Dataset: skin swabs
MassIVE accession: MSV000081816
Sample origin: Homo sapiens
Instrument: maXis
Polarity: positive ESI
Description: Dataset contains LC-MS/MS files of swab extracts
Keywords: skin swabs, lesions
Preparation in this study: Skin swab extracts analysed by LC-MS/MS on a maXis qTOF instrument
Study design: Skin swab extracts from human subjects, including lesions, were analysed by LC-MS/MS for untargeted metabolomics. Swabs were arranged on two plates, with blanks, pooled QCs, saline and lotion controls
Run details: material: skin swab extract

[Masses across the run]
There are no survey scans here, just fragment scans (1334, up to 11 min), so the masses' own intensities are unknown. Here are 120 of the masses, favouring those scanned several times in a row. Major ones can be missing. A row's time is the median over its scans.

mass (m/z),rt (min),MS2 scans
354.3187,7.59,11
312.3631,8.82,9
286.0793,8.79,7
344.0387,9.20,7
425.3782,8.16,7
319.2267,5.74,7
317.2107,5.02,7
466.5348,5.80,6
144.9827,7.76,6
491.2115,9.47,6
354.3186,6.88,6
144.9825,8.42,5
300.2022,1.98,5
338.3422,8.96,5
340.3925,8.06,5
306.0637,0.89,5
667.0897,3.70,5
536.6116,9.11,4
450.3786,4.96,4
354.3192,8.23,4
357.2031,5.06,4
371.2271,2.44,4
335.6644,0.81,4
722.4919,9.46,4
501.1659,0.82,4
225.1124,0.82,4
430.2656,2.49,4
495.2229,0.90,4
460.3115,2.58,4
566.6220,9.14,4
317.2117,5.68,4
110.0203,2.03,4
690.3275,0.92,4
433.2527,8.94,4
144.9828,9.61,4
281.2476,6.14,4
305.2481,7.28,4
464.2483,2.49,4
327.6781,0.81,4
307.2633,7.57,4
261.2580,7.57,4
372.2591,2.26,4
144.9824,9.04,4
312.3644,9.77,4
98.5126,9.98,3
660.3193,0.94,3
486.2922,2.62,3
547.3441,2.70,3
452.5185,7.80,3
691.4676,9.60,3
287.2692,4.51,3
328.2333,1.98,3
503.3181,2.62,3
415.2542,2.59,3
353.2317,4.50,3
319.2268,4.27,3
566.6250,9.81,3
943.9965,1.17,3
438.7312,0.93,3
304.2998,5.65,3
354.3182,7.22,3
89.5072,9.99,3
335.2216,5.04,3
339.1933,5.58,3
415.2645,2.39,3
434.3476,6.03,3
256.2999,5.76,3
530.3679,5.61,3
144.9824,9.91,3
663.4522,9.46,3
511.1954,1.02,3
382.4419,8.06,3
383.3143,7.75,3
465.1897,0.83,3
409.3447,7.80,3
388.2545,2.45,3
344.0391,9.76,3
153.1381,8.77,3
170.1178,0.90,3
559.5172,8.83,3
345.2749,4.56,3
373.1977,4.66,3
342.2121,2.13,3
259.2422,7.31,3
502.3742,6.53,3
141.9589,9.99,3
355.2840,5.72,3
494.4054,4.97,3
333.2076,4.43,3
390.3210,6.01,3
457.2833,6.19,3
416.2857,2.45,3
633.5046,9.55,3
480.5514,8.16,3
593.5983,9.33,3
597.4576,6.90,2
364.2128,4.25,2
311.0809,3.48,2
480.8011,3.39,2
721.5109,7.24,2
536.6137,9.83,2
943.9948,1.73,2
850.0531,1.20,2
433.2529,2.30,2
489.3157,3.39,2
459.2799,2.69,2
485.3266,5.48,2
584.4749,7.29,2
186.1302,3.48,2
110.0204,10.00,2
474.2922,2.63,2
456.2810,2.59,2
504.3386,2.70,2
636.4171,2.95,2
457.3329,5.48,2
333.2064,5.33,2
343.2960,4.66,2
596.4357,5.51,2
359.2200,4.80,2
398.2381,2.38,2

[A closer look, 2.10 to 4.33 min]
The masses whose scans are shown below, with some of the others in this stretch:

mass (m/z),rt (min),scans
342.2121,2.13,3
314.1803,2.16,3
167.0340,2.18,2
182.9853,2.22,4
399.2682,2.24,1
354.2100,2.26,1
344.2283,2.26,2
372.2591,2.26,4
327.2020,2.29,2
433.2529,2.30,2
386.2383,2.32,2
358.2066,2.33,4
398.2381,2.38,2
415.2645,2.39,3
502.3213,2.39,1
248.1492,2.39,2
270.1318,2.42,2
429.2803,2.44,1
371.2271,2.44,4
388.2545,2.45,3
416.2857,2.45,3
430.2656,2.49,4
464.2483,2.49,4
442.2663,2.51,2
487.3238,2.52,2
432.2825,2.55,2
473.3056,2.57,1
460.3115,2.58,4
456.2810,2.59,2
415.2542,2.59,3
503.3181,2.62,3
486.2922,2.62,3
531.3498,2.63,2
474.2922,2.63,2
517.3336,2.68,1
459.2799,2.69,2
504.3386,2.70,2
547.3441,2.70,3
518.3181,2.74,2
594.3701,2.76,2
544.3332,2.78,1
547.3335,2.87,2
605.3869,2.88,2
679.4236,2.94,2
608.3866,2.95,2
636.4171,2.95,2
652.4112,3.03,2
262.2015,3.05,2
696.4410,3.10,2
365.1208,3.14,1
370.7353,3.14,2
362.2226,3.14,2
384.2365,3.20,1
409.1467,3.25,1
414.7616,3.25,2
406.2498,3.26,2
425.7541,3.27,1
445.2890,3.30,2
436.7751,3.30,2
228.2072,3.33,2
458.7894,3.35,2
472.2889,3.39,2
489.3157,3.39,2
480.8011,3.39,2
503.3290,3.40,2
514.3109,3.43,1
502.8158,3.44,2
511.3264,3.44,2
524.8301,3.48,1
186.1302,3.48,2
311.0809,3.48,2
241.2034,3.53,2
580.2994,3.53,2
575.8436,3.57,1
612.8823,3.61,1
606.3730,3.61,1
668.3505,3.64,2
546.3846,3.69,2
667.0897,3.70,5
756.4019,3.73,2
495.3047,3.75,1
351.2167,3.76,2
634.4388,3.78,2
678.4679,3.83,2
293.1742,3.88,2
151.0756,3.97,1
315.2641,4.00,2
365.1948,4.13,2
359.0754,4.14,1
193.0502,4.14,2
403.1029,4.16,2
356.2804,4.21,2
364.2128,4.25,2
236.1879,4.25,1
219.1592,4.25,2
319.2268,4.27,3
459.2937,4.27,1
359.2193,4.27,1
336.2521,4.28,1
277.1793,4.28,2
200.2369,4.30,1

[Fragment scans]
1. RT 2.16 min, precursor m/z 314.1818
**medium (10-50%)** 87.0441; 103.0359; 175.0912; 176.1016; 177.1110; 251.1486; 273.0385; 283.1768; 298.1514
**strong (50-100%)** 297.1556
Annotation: Composition C12H28NO8+; not identified further. A better scan would help confirm this. (p = 0.96).
Peak assignments: 87.0441 C4H7O2+; 177.1110 C8H17O4+; 251.1486 C11H23O6+ (loss of CH5NO2); 297.1556 C12H25O8+ (loss of NH3); 298.1514 C11H24NO8+ (loss of CH4)

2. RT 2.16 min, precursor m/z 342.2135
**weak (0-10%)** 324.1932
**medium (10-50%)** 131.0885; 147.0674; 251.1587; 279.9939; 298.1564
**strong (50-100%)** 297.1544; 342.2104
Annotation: Losses from the precursor: C2H7N to 297.1544. Tentative formulas, best first: C18H32NO3S+, score 0.13. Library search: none.

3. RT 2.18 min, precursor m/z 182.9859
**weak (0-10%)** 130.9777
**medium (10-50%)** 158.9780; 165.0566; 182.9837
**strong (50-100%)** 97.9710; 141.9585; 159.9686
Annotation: Likely inorganic or metal-containing ion. (p = 0.80)

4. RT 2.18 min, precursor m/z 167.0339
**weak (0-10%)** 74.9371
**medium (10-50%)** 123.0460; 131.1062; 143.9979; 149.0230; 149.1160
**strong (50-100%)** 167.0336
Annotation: Ion formula probably C8H7O4+.

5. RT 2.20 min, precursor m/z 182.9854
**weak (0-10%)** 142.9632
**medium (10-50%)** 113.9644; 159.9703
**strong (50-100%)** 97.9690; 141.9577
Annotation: Likely inorganic or metal-containing ion. (p = 0.80)

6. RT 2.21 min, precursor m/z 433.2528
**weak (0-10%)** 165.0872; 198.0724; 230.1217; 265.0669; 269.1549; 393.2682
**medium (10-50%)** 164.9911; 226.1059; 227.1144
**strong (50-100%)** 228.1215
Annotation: Ion formula probably C18H38N2NaO8+. This ion alone may not settle the call. (p = 0.58).
Peak assignments: 198.0724 C7H13NNaO4+; 265.0669 C6H14N2NaO8+

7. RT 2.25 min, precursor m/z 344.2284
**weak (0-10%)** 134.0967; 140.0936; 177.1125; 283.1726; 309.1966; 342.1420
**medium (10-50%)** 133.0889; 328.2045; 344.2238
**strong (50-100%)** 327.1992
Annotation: heptaethylene glycol, OCCOCCOCCOCCOCCOCCOCCO; C14H30O8, [M+NH4]+. No standard was run. (p = 0.94). Class: Organooxygen compounds.
Peak assignments: 177.1125 C8H17O4+; 283.1726 C12H27O7+ (loss of C2H7NO); 327.1992 C14H31O8+ (loss of NH3); 344.2238 C14H34NO8+ (precursor)
Possible structures for C14H30O8 [M+NH4]+ (probability): heptaethylene glycol, OCCOCCOCCOCCOCCOCCOCCO, p=0.94; something else, p=0.06

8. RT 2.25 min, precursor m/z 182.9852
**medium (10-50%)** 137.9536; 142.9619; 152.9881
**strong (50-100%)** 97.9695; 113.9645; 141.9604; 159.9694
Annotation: Likely inorganic or metal-containing ion. (p = 0.80)

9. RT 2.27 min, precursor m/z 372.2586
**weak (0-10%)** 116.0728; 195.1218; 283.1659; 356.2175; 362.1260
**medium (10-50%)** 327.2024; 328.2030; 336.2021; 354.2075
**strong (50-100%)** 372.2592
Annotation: Ion formula probably C16H38NO8+. This spectrum alone may not be enough to confirm it.

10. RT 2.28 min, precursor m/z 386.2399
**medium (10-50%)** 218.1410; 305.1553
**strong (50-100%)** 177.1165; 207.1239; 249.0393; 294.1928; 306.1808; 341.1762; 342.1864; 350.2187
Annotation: Losses from the precursor: 2 H2O to 350.2187. No formula scored well. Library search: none.

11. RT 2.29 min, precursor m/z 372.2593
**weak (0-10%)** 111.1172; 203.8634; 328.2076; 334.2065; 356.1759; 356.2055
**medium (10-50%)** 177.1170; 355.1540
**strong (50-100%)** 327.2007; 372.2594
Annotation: Losses from the precursor: C2H7N to 327.2007. Fragments with one fitting formula: 111.1172 C8H15+. No formula scored well. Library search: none.

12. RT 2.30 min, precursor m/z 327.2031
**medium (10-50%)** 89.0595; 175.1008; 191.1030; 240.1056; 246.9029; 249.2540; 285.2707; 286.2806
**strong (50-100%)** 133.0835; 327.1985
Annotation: Comes out with scan 7, and the two masses fit one molecule, C14H30O8, as [M+NH4]+ there and [M+H]+ here. So this ion is probably C14H31O8+.

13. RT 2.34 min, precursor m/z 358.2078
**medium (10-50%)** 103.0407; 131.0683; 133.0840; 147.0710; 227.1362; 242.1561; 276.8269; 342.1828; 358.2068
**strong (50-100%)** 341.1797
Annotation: Ion formula probably C15H28N5O5+. (p = 0.60).
Peak assignments: 341.1797 C15H25N4O5+ (loss of NH3); 358.2068 C15H28N5O5+ (precursor)

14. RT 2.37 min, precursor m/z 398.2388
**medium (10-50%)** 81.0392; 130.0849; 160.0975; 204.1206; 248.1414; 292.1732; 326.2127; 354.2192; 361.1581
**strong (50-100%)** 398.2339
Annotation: C17H36NO9+; most likely C17H35NO9 as [M+H]+. No structure assigned. A better scan would help confirm this. (p = 0.87).
Peak assignments: 130.0849 C6H12NO2+; 160.0975 C7H14NO3+; 204.1206 C9H18NO4+; 292.1732 C13H26NO6+; 398.2339 C17H36NO9+ (precursor)
Possible structures for C17H35NO9 [M+H]+ (probability): O=CN(CCOCCOCCOCCO)CCOCCOCCOCCO (in silico), p=0.10; something else, p=0.90

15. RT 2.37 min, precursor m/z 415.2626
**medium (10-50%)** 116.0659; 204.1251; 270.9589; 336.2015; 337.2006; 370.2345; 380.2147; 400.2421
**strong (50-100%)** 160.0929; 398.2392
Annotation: Comes out with scan 14, and the two masses fit one molecule, C17H35NO9, as [M+H]+ there and [M+NH4]+ here. So this ion is probably C17H39N2O9+.
Peak assignments: 336.2015 C15H30NO7+; 398.2392 C17H36NO9+ (loss of NH3)

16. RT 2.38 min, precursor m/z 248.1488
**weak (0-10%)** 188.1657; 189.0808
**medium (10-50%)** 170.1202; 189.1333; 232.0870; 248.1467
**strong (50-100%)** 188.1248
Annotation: Composition C11H22NO5+; not identified further. A better scan would help confirm this. Much of the strong signal is not assigned to this ion.

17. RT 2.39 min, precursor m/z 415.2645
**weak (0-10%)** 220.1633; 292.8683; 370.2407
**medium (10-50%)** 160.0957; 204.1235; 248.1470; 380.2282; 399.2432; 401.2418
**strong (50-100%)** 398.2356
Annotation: Appears at about the same time as scan 14, and together they fit one molecule, C17H35NO9, as [M+H]+ there and [M+NH4]+ here. The ion is then C17H39N2O9+.
Peak assignments: 160.0957 C7H14NO3+; 204.1235 C9H18NO4+; 370.2407 C16H36NO8+ (loss of CH3NO); 380.2282 C17H34NO8+ (loss of H2O + NH3); 398.2356 C17H36NO9+ (loss of NH3)

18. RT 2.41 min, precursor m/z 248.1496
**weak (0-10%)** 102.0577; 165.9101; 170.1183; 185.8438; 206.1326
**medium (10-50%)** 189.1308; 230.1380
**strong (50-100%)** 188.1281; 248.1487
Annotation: C11H22NO5+; most likely C11H21NO5 as [M+H]+. No structure assigned. (p = 0.96).
Peak assignments: 170.1183 C9H16NO2+ (loss of C2H6O3); 188.1281 C9H18NO3+ (loss of C2H4O2); 230.1380 C11H20NO4+ (loss of H2O); 248.1487 C11H22NO5+ (precursor)
Possible structures for C11H21NO5 [M+H]+ (probability): 3-[(2,4-dihydroxy-3,3-dimethylbutanoyl)amino]propyl acetate, CC(=O)OCCCNC(=O)C(O)C(C)(C)CO, p=0.16; CC(=O)OCC(C)(C)C(O)C(=O)NCCCO (in silico), p=0.04; something else, p=0.80

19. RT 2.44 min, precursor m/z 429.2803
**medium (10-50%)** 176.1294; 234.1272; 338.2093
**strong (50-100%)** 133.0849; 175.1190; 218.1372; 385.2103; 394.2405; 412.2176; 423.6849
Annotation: Composition C18H41N2O9+; not identified further. This ion alone may not settle the call. (p = 0.97).
Peak assignments: 133.0849 C6H13O3+; 176.1294 C8H18NO3+; 218.1372 C10H20NO4+; 234.1272 C17H16N+; 394.2405 C18H36NO8+ (loss of H2O + NH3)

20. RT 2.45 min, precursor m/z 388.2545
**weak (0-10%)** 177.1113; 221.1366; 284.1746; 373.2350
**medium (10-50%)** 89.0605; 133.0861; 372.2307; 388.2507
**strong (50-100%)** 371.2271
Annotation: [M+NH4]+ of C16H34O9, probably Octaethylene glycol, OCCOCCOCCOCCOCCOCCOCCOCCO. (p = 0.89). Class: Organooxygen compounds.
Peak assignments: 89.0605 C4H9O2+; 133.0861 C6H13O3+; 177.1113 C8H17O4+; 371.2271 C16H35O9+ (loss of NH3); 388.2507 C16H38NO9+ (precursor)
Possible structures for C16H34O9 [M+NH4]+ (probability): Octaethylene glycol, OCCOCCOCCOCCOCCOCCOCCOCCO, p=0.89; something else, p=0.11

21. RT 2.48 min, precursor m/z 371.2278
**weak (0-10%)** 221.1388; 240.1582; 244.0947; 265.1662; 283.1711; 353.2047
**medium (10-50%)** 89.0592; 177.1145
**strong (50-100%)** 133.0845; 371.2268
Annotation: Appears at about the same time as scan 20, and the two masses fit one molecule, C16H34O9, as [M+NH4]+ there and [M+H]+ here. So this ion is probably C16H35O9+.
Peak assignments: 89.0592 C4H9O2+; 133.0845 C6H13O3+; 221.1388 C10H21O5+; 265.1662 C12H25O6+; 371.2268 C16H35O9+ (precursor)

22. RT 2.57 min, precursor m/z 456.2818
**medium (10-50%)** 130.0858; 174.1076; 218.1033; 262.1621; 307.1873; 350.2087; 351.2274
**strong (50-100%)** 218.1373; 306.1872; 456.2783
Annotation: Composition C20H42NO10+; not identified further. This ion alone may not settle the call. (p = 0.92).
Peak assignments: 130.0858 C6H12NO2+; 218.1033 C9H16NO5+; 218.1373 C10H20NO4+; 262.1621 C12H24NO5+; 306.1872 C14H28NO6+; 307.1873 C18H27O4+; 456.2783 C20H42NO10+ (precursor)

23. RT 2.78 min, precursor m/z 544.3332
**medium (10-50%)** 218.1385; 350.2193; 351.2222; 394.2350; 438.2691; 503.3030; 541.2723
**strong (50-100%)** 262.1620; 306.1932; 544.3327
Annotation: Composition C24H50NO12+; not identified further. This ion alone may not settle the call. (p = 0.97).
Peak assignments: 218.1385 C10H20NO4+; 262.1620 C12H24NO5+; 306.1932 C14H28NO6+; 350.2193 C16H32NO7+; 438.2691 C20H40NO9+; 503.3030 C22H47O12+ (loss of C2H3N); 544.3327 C24H50NO12+ (precursor)

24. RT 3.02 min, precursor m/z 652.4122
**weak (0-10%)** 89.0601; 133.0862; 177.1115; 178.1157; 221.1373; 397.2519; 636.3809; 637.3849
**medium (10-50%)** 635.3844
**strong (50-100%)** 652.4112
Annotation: Composition C28H62NO15+; not identified further. (p = 0.98). Class: Organooxygen compounds.
Peak assignments: 89.0601 C4H9O2+; 133.0862 C6H13O3+; 177.1115 C8H17O4+; 221.1373 C10H21O5+; 635.3844 C28H59O15+ (loss of NH3); 636.3809 C27H58NO15+ (loss of CH4); 652.4112 C28H62NO15+ (precursor)

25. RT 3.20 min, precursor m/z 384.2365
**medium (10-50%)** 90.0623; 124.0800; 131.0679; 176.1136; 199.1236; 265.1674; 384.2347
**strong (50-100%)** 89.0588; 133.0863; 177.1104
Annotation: C18H35NNaO6+; most likely C18H35NO6 as [M+Na]+. No structure assigned. (p = 0.92). Class: Carboxylic acids and derivatives. This ion alone may not settle the call.
Peak assignments: 89.0588 C4H9O2+; 133.0863 C6H13O3+; 177.1104 C8H17O4+; 384.2347 C18H35NNaO6+ (precursor)

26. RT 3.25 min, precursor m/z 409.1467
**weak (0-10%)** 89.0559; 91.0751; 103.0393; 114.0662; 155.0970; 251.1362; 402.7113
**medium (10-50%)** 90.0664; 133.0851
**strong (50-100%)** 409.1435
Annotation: C18H26NaO9+; most likely C18H26O9 as [M+Na]+. No structure assigned. (p = 0.92). Class: Benzene and substituted derivatives. This ion alone may not settle the call.
Peak assignments: 91.0751 C4H11O2+; 103.0393 C4H7O3+; 133.0851 C6H13O3+; 409.1435 C18H26NaO9+ (precursor)

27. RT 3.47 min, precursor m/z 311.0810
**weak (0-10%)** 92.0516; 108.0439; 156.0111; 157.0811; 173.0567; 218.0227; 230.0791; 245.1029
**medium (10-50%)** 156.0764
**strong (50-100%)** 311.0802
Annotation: [M+H]+ of Sulfadimethoxine (C12H14N4O4S); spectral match. COc1cc(NS(=O)(=O)c2ccc(N)cc2)nc(OC)n1. (Benzenoids / Benzene and substituted derivatives).
Peak assignments: 92.0516 C3H10NS+; 108.0439 C6H6NO+; 156.0111 C6H6NO2S+; 156.0764 C6H10N3O2+; 173.0567 C6H9N2O4+; 218.0227 C6H8N3O4S+ (loss of C6H7N); 245.1029 C12H13N4O2+ (loss of H2O2S); 311.0802 C12H15N4O4S+ (precursor)

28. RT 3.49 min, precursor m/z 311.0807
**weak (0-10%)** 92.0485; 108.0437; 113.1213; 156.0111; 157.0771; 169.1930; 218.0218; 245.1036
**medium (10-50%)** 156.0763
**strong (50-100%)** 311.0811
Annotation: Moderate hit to Sulfadimethoxine, COc1cc(NS(=O)(=O)c2ccc(N)cc2)nc(OC)n1; C12H14N4O4S as [M+H]+. The formula is firmer than the structure. Alternative with the same formula: Sulfadoxine (COc1ncnc(NS(=O)(=O)c2ccc(N)cc2)c1OC). (Benzenoids > Benzene and substituted derivatives).
Peak assignments: 92.0485 C6H6N+; 108.0437 C6H6NO+; 156.0111 C6H6NO2S+; 156.0763 C6H10N3O2+; 245.1036 C12H13N4O2+ (loss of H2O2S); 311.0811 C12H15N4O4S+ (precursor)

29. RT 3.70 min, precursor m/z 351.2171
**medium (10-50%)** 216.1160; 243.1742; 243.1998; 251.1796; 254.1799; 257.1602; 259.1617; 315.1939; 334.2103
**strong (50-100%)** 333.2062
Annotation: Composition C20H31O5+; not identified further. (p = 0.98).
Peak assignments: 243.1742 C17H23O+; 251.1796 C19H23+; 315.1939 C20H27O3+ (loss of 2 H2O); 333.2062 C20H29O4+ (loss of H2O)

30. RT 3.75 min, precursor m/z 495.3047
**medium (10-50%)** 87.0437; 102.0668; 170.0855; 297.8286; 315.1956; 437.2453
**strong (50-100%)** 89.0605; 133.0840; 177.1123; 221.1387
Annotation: Fragments with one fitting formula: 89.0605 C4H9O2+, 87.0437 C4H7O2+. No formula scored well. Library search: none.

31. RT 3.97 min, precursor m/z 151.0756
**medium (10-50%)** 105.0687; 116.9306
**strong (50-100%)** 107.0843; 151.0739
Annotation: C9H11O2+; most likely C9H10O2 as [M+H]+. No structure assigned. (p = 0.94).
Peak assignments: 105.0687 C8H9+ (loss of CH2O2); 107.0843 C8H11+ (loss of CO2); 151.0739 C9H11O2+ (precursor)

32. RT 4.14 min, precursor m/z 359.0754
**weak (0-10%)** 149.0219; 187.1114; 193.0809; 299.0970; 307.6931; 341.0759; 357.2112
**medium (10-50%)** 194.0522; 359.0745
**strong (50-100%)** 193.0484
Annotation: C18H15O8+; most likely C18H14O8 as [M+H]+. No structure assigned. A better scan would help confirm this. (p = 0.76).
Peak assignments: 149.0219 C8H5O3+; 193.0484 C10H9O4+; 359.0745 C18H15O8+ (precursor)
Possible structures for C18H14O8 [M+H]+ (probability): O=C(OCCOC(=O)c1ccc2c(c1)OCO2)c1ccc2c(c1)OCO2, p=0.11; O=C(O)c1ccccc1C(=O)OCCOC(=O)c1ccccc1C(=O)O, p=0.09; 4-[2-(4-carboxybenzoyl)oxyethoxycarbonyl]benzoic acid, O=C(O)c1ccc(C(=O)OCCOC(=O)c2ccc(C(=O)O)cc2)cc1, p=0.08; 3-[2-(3-carboxybenzoyl)oxyethoxycarbonyl]benzoic acid, O=C(O)c1cccc(C(=O)OCCOC(=O)c2cccc(C(=O)O)c2)c1, p=0.04; something else, p=0.68

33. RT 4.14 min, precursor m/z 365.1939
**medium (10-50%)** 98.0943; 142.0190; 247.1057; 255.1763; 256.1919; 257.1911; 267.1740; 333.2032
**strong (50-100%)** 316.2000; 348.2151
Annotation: Ion formula probably C20H29O6+. A better scan would help confirm this. Much of the strong signal is not assigned to this ion.

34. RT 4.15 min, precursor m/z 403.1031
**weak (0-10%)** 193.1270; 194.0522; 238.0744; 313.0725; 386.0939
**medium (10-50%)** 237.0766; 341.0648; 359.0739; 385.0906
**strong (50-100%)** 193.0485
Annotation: Tentatively O=C(O)c1ccc(C(=O)OCCOC(=O)c2ccc(C(=O)OCCO)cc2)cc1 (C20H18O9, [M+H]+). (p = 0.56). Class: Benzene and substituted derivatives.
Peak assignments: 193.0485 C10H9O4+; 237.0766 C12H13O5+; 313.0725 C17H13O6+ (loss of C3H6O3); 341.0648 C18H13O7+ (loss of C2H6O2); 359.0739 C18H15O8+ (loss of C2H4O); 385.0906 C20H17O8+ (loss of H2O)
Possible structures for C20H18O9 [M+H]+ (probability): O=C(O)c1ccc(C(=O)OCCOC(=O)c2ccc(C(=O)OCCO)cc2)cc1, p=0.56; O=C(O)c1ccc(C(=O)OCCOCCOC(=O)c2ccc(C(=O)O)cc2)cc1, p=0.03; something else, p=0.41

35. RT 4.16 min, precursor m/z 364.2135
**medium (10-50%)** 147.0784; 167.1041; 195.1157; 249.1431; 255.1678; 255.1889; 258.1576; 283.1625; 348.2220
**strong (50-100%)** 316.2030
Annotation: Ion formula probably C20H30NO5+. A better scan would help confirm this.

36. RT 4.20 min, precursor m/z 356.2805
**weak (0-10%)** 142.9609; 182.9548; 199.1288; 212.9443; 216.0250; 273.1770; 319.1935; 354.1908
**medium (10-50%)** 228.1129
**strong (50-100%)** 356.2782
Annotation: Ion formula probably C20H38NO4+. A better scan would help confirm this.

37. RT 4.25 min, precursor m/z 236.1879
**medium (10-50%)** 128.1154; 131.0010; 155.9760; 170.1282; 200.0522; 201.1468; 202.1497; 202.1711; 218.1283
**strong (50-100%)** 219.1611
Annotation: A weak lead: MG 8:0, C11H22O4, [M+NH4]+. A better scan would help confirm this. (p = 0.63).
Peak assignments: 201.1468 C11H21O3+ (loss of H2O + NH3); 219.1611 C11H23O4+ (loss of NH3)

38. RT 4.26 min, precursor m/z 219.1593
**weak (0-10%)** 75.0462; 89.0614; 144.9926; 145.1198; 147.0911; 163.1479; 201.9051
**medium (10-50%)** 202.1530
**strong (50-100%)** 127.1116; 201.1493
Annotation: A weak lead: MG 8:0, C11H22O4, [M+H]+. (p = 0.59).
Peak assignments: 89.0614 C4H9O2+; 127.1116 C8H15O+ (loss of C3H8O3); 201.1493 C11H21O3+ (loss of H2O)

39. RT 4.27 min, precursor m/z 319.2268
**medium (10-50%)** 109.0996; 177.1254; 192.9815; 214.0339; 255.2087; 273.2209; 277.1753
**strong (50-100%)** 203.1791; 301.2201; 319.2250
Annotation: C20H31O3+; most likely C20H30O3 as [M+H]+. No structure assigned.

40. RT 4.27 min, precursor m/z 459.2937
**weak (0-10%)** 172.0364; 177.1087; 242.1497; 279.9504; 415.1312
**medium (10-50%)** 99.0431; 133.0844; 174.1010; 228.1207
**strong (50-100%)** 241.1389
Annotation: Elutes with scan 38, and together they fit one molecule, C11H22O4, as [M+H]+ there and [2M+Na]+ here. A weak lead: MG 8:0, C11H22O4, [2M+Na]+. This ion alone may not settle the call. (p = 0.56).
Peak assignments: 133.0844 C6H13O3+; 241.1389 C11H22NaO4+

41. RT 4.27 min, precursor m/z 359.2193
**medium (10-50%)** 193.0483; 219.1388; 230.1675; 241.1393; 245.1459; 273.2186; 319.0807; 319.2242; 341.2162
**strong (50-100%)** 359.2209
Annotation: Ion formula probably C20H32NaO4+. A better scan would help confirm this.

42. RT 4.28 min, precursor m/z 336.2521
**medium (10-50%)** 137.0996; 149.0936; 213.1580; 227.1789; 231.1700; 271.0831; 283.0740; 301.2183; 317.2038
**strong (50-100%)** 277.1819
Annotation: Ion formula probably C20H34NO3+. (p = 0.81).
Peak assignments: 227.1789 C17H23+; 277.1819 C17H25O3+ (loss of C3H9N); 301.2183 C20H29O2+ (loss of H2O + NH3)

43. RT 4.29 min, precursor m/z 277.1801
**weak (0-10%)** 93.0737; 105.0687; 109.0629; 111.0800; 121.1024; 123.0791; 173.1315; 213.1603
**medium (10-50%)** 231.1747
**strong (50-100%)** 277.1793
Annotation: C17H25O3+; most likely C17H24O3 as [M+H]+. No structure assigned. (p = 0.91).
Peak assignments: 105.0687 C8H9+; 109.0629 C7H9O+; 111.0800 C7H11O+; 121.1024 C9H13+; 123.0791 C8H11O+; 173.1315 C13H17+; 231.1747 C16H23O+ (loss of CH2O2); 277.1793 C17H25O3+ (precursor)
Possible structures for C17H24O3 [M+H]+ (probability): 13-Keto-8(14)-Podocarpen-18-oic acid, CC1(C(=O)O)CCCC2(C)C3CCC(=O)C=C3CCC12, p=0.34; CC1(C(=O)O)CCC2C(CCC3=CC(=O)CCC32C)C1, p=0.04; CC(C)=C1CC(C)(C(=O)O)C23CCCC12CC(=O)CC3, p=0.03; something else, p=0.59

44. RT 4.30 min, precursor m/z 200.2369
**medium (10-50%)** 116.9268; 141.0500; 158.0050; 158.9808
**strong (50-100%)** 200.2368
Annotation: Ion formula probably C13H30N+.

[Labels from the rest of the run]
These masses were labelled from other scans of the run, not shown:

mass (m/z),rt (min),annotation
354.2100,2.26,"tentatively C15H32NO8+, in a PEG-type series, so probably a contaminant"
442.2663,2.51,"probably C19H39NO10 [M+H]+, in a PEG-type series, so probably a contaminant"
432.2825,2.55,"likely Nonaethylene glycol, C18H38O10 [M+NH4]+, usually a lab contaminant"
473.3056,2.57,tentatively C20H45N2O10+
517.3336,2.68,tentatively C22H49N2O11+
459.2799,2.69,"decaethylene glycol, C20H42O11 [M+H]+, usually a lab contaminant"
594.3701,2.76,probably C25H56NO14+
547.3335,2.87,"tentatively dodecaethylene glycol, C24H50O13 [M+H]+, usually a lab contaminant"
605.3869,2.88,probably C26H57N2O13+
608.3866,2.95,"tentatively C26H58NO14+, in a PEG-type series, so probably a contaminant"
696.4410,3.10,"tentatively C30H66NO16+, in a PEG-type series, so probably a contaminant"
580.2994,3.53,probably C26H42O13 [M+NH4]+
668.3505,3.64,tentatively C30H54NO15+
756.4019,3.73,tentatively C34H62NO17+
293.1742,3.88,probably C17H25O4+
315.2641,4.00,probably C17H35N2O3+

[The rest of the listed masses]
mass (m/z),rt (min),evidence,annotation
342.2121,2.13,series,"probably an ethoxylated polymer, in a series 44.026 Da apart in neutral mass"
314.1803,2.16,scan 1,probably C12H28NO8+
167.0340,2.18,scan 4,tentatively C8H7O4+
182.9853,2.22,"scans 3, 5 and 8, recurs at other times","probably an inorganic or metal-containing ion (perhaps background, or a peak's tail)"
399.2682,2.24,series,"probably an ethoxylated polymer, in a series 44.026 Da apart in neutral mass"
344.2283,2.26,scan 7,"heptaethylene glycol, C14H30O8 [M+NH4]+, usually a lab contaminant"
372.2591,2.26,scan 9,"tentatively C16H38NO8+, in a PEG-type series, so probably a contaminant"
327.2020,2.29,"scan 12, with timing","probably [M+H]+ of the molecule that gives 344.2283 (heptaethylene glycol), usually a lab contaminant"
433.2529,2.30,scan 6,tentatively C18H38N2NaO8+
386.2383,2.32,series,"probably an ethoxylated polymer, in a series 44.026 Da apart in neutral mass"
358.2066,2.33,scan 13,tentatively C15H28N5O5+
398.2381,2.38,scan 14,"probably C17H35NO9 [M+H]+, in a PEG-type series, so probably a contaminant"
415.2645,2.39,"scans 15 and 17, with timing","probably [M+NH4]+ of the molecule that gives 398.2381 (C17H35NO9), in a PEG-type series, so probably a contaminant"
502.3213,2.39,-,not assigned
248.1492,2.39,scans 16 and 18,probably C11H21NO5 [M+H]+
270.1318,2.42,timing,probably [M+Na]+ of the molecule that gives 248.1492 (C11H21NO5)
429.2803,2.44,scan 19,probably C18H41N2O9+
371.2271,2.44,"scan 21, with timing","probably [M+H]+ of the molecule that gives 388.2545 (likely Octaethylene glycol), usually a lab contaminant"
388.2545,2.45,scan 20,"likely Octaethylene glycol, C16H34O9 [M+NH4]+, usually a lab contaminant"
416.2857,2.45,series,"probably an ethoxylated polymer, in a series 44.026 Da apart in neutral mass"
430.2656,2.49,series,"probably an ethoxylated polymer, in a series 44.026 Da apart in neutral mass"
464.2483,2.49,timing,"probably [M+Na]+ of the molecule that gives 442.2663 (C19H39NO10), in a PEG-type series, so probably a contaminant"
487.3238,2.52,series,"probably an ethoxylated polymer, in a series 44.026 Da apart in neutral mass"
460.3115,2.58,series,"probably an ethoxylated polymer, in a series 44.026 Da apart in neutral mass"
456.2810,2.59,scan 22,probably C20H42NO10+
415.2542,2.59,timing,"probably [M+H]+ of the molecule that gives 432.2825 (likely Nonaethylene glycol), usually a lab contaminant"
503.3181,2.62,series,"probably an ethoxylated polymer, in a series 44.026 Da apart in neutral mass"
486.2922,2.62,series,"probably an ethoxylated polymer, in a series 44.026 Da apart in neutral mass"
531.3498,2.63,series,"probably an ethoxylated polymer, in a series 44.026 Da apart in neutral mass"
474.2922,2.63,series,"probably an ethoxylated polymer, in a series 44.026 Da apart in neutral mass"
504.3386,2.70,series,"probably an ethoxylated polymer, in a series 44.026 Da apart in neutral mass"
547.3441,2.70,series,"probably an ethoxylated polymer, in a series 44.026 Da apart in neutral mass"
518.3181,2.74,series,"probably an ethoxylated polymer, in a series 44.026 Da apart in neutral mass"
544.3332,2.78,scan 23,probably C24H50NO12+
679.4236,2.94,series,"probably an ethoxylated polymer, in a series 44.026 Da apart in neutral mass"
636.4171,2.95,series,"probably an ethoxylated polymer, in a series 44.026 Da apart in neutral mass"
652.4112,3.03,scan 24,"C28H62NO15+, in a PEG-type series, so probably a contaminant"
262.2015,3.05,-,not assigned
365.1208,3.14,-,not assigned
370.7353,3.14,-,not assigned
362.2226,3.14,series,"probably an ethoxylated polymer, in a series 44.026 Da apart in neutral mass"
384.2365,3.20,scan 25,probably C18H35NO6 [M+Na]+
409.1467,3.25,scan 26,probably C18H26O9 [M+Na]+
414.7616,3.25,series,"probably an ethoxylated polymer, in a series 44.026 Da apart in neutral mass"
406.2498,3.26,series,"probably an ethoxylated polymer, in a series 44.026 Da apart in neutral mass"
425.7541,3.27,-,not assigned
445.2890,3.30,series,"probably an ethoxylated polymer, in a series 44.026 Da apart in neutral mass"
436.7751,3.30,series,"probably an ethoxylated polymer, in a series 44.026 Da apart in neutral mass"
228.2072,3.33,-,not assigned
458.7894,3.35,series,"probably an ethoxylated polymer, in a series 44.026 Da apart in neutral mass"
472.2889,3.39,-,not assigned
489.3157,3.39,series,"probably an ethoxylated polymer, in a series 44.026 Da apart in neutral mass"
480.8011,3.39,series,"probably an ethoxylated polymer, in a series 44.026 Da apart in neutral mass"
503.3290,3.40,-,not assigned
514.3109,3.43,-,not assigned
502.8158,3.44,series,"probably an ethoxylated polymer, in a series 44.026 Da apart in neutral mass"
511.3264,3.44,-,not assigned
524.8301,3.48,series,"probably an ethoxylated polymer, in a series 44.026 Da apart in neutral mass"
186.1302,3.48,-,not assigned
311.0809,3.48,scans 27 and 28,"putatively Sulfadimethoxine, C12H14N4O4S [M+H]+, often an added standard"
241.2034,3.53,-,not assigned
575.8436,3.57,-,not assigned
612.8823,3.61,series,"probably an ethoxylated polymer, in a series 44.026 Da apart in neutral mass"
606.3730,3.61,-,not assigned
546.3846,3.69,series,"probably an ethoxylated polymer, in a series 44.026 Da apart in neutral mass"
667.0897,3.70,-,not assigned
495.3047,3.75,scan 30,not assigned
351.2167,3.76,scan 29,C20H31O5+
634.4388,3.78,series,"probably an ethoxylated polymer, in a series 44.026 Da apart in neutral mass"
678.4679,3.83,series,"probably an ethoxylated polymer, in a series 44.026 Da apart in neutral mass"
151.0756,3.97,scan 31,probably C9H10O2 [M+H]+
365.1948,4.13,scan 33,tentatively C20H29O6+ (the spectrum may be mixed)
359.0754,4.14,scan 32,probably C18H14O8 [M+H]+
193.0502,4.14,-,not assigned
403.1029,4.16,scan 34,"tentatively O=C(O)c1ccc(C(=O)OCCOC(=O)c2ccc(C(=O)OCCO)cc2)cc1, C20H18O9 [M+H]+, usually a lab contaminant"
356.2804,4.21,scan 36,tentatively C20H38NO4+
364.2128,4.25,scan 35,tentatively C20H30NO5+
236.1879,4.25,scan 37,"tentatively MG 8:0, C11H22O4 [M+NH4]+"
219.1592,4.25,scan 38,"tentatively MG 8:0, C11H22O4 [M+H]+"
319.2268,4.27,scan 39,probably C20H30O3 [M+H]+
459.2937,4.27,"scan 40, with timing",probably [2M+Na]+ of the molecule that gives 219.1592 (tentatively MG 8:0)
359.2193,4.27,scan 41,tentatively C20H32NaO4+
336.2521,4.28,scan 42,tentatively C20H34NO3+
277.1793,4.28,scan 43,probably C17H24O3 [M+H]+
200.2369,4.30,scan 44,tentatively C13H30N+

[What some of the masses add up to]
- At 2.26 min, 2 masses probably come from one molecule, heptaethylene glycol (C14H30O8), usually a lab contaminant: 344.2283 [M+NH4]+ and 327.2020 [M+H]+.
- At 2.38 min, 2 masses probably come from one molecule, C17H35NO9, in a PEG-type series, so probably a contaminant: 398.2381 [M+H]+ and 415.2645 [M+NH4]+.
- At 2.39 min, 2 masses probably come from one molecule, C11H21NO5: 248.1492 [M+H]+ and 270.1318 [M+Na]+.
- At 2.45 min, 2 masses probably come from one molecule, likely Octaethylene glycol (C16H34O9), usually a lab contaminant: 388.2545 [M+NH4]+ and 371.2271 [M+H]+.
- At 2.51 min, 2 masses probably come from one molecule, C19H39NO10, in a PEG-type series, so probably a contaminant: 442.2663 [M+H]+ and 464.2483 [M+Na]+.
- At 2.55 min, 2 masses probably come from one molecule, likely Nonaethylene glycol (C18H38O10), usually a lab contaminant: 432.2825 [M+NH4]+ and 415.2542 [M+H]+.
- At 4.25 min, 2 masses probably come from one molecule, tentatively MG 8:0 (C11H22O4): 219.1592 [M+H]+ and 459.2937 [2M+Na]+.